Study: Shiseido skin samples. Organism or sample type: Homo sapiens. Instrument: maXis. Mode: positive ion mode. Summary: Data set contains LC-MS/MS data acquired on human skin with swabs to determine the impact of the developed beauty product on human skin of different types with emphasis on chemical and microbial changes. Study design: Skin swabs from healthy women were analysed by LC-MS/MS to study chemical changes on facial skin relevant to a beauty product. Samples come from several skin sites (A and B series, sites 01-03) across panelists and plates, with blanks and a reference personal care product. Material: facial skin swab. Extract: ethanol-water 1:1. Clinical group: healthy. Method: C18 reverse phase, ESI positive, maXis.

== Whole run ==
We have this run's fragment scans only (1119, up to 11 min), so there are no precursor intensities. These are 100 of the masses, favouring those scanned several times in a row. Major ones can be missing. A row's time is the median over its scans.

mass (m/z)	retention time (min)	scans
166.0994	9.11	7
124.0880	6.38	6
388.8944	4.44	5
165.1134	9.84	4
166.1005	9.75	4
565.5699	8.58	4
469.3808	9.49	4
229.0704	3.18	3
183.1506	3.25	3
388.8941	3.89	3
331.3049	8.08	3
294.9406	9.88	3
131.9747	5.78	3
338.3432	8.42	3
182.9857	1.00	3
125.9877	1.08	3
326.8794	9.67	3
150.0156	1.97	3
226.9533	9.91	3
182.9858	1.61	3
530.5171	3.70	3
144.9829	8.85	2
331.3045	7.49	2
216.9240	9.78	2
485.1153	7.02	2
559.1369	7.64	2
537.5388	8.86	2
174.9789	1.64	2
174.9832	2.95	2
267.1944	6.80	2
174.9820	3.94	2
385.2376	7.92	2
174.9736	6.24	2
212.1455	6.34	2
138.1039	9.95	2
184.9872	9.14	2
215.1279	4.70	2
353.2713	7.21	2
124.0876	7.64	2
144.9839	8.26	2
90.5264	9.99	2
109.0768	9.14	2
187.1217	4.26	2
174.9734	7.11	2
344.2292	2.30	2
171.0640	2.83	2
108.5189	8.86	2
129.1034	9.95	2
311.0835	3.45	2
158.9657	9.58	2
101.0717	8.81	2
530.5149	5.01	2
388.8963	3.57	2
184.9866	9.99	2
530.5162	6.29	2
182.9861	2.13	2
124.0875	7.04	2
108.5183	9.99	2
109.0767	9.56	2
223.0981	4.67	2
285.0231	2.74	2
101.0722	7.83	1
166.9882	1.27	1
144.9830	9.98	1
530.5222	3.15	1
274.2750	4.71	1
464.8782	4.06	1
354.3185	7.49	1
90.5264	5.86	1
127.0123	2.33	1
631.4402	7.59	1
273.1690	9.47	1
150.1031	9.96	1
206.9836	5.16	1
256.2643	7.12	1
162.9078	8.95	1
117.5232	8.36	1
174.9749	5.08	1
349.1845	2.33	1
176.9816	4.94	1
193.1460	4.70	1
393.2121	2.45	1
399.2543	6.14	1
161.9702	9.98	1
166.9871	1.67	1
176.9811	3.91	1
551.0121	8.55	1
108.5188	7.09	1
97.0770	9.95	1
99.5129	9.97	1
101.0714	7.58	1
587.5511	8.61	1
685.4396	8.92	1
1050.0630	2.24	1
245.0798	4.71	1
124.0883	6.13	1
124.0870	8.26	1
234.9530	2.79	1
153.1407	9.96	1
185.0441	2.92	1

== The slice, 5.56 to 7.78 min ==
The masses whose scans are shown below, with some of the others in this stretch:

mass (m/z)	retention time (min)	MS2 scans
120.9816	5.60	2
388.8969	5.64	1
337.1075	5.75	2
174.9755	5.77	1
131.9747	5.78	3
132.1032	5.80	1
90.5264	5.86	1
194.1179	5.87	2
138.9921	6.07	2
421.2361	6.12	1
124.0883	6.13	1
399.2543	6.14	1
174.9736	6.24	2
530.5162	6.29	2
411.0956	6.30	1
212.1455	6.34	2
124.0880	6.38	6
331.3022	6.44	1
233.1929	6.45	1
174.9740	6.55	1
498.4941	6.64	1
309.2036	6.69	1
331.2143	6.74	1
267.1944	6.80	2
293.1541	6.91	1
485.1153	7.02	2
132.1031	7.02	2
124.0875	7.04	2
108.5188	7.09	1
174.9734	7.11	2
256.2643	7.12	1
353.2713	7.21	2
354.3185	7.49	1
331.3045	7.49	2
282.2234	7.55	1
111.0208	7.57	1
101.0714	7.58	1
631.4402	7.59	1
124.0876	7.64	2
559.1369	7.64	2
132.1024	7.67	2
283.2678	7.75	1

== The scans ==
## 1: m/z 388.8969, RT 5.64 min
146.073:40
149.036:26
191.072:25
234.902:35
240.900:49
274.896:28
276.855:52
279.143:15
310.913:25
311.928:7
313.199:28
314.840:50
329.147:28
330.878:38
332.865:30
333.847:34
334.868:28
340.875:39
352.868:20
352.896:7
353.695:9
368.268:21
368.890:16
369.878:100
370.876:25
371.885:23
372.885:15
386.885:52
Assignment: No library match. No formula scored well. Mass differences fit HF to 368.890, 3 H2O to 334.868.

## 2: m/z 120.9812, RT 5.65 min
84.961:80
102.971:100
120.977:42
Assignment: Likely calcium adduct ion: CaCH5O4+. This scan alone may not settle the call. Confidence 0.81.

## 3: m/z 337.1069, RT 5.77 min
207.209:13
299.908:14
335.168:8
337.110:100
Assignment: Ion formula probably C20H17O5+.

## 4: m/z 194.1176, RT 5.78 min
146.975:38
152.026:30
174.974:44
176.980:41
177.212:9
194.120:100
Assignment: Ion formula probably C11H16NO2+. Much of the strong signal is not assigned to this ion.

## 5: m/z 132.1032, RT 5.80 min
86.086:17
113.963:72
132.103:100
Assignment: Ion formula probably C6H14NO2+. This scan alone may not settle the call.

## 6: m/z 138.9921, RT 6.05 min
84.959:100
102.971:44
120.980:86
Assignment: Likely calcium adduct ion: CaCH7O5+. Confidence 0.79.

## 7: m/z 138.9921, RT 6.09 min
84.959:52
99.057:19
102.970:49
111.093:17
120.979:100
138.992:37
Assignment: Likely calcium adduct ion: CaCH7O5+. Confidence 0.79.

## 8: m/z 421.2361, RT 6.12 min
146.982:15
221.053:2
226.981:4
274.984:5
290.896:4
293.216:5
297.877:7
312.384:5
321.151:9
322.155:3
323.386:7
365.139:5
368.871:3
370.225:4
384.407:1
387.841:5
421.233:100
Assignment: Likely Tri(butoxyethyl)phosphate, CCCCOCCOP(=O)(OCCOCCCC)OCCOCCCC (C18H39O7P, [M+Na]+).

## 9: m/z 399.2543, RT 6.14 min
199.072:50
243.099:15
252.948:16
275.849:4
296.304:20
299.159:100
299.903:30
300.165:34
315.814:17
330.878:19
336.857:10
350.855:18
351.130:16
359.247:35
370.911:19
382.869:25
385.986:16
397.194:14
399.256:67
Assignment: Comes out with scan 8, and together they fit one molecule, C18H39O7P, as [M+Na]+ there and [M+H]+ here. So this ion is probably C18H40O7P+.

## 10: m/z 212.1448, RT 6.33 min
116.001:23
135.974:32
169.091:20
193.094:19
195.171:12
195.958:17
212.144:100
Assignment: Ion formula probably C15H18N+. This scan alone may not settle the call.

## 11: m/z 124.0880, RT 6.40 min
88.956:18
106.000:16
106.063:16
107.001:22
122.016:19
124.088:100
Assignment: Ion formula probably C6H10N3+. This scan alone may not settle the call.

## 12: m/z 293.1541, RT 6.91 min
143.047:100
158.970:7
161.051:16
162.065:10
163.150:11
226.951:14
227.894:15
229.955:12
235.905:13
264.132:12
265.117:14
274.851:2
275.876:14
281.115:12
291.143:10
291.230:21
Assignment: Ion formula probably C18H22NaO2+. Another ion of the same compound would help confirm this.

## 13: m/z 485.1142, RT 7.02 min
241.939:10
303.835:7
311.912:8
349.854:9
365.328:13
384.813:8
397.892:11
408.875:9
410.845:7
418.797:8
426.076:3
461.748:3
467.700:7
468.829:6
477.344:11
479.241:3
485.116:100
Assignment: Ion formula probably C23H21F3N2NaO3S+. Another ion of the same compound would help confirm this.

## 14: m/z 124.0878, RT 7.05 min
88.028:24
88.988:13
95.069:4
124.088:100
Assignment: Ion formula probably C6H10N3+. This scan alone may not settle the call.

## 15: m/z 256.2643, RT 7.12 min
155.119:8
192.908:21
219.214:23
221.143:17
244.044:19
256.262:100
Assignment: Ion formula probably C16H34NO+.

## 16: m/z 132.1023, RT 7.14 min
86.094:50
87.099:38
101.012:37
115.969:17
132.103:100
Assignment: The ion is C6H14NO2+.

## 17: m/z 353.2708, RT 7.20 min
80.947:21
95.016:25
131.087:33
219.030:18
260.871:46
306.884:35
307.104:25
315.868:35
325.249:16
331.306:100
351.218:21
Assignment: Ion formula probably C19H38NaO4+. Another ion of the same compound would help confirm this. Much of the strong signal is not assigned to this ion.

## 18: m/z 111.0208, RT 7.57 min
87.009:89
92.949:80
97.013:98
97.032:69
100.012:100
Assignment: Ion formula probably C3H8ClO2+. Much of the strong signal is not assigned to this ion.

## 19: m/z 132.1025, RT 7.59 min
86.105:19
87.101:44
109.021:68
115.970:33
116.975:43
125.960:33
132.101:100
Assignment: Ion formula probably C6H14NO2+. Much of the strong signal is not assigned to this ion.

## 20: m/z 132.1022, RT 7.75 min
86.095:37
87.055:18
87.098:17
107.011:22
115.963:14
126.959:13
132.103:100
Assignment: C6H14NO2+; most likely C6H13NO2 as [M+H]+. No structure assigned.

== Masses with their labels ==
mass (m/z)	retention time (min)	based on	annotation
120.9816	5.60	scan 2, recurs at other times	probably a calcium adduct ion (perhaps background, or a peak's tail)
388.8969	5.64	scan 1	unknown
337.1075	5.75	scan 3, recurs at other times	tentatively C20H17O5+ (perhaps background, or a peak's tail)
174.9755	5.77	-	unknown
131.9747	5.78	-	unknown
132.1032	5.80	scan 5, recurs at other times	tentatively C6H14NO2+ (perhaps background, or a peak's tail)
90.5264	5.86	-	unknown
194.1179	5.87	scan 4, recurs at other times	tentatively C11H16NO2+ (the spectrum may be mixed) (perhaps background, or a peak's tail)
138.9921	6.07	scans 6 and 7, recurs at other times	probably a calcium adduct ion (perhaps background, or a peak's tail)
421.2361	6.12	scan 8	likely Tri(butoxyethyl)phosphate, C18H39O7P [M+Na]+, usually a lab contaminant
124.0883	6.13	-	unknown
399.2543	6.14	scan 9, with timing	probably [M+H]+ of the molecule that gives 421.2361 (likely Tri(butoxyethyl)phosphate), usually a lab contaminant
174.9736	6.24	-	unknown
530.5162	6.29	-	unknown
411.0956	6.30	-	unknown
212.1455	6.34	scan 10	tentatively C15H18N+
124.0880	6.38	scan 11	tentatively C6H10N3+
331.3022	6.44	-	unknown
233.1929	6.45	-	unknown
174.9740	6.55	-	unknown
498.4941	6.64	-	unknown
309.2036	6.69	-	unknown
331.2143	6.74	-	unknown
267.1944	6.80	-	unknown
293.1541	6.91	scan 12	tentatively C18H22NaO2+
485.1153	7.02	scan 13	tentatively C23H21F3N2NaO3S+
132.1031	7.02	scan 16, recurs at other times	probably C6H14NO2+ (perhaps background, or a peak's tail)
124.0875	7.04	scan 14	tentatively C6H10N3+
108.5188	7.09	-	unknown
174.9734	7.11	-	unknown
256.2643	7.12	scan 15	tentatively C16H34NO+
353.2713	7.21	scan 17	tentatively C19H38NaO4+ (the spectrum may be mixed)
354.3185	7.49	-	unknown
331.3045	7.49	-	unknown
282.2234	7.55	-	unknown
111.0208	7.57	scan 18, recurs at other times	tentatively C3H8ClO2+ (the spectrum may be mixed) (perhaps background, or a peak's tail)
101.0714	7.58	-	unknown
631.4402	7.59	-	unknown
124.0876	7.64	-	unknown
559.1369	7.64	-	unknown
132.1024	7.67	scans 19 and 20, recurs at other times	probably C6H13NO2 [M+H]+ (perhaps background, or a peak's tail)
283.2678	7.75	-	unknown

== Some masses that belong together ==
- At 6.12 min, 2 masses probably come from one molecule, likely Tri(butoxyethyl)phosphate (C18H39O7P), usually a lab contaminant: 421.2361 [M+Na]+ and 399.2543 [M+H]+.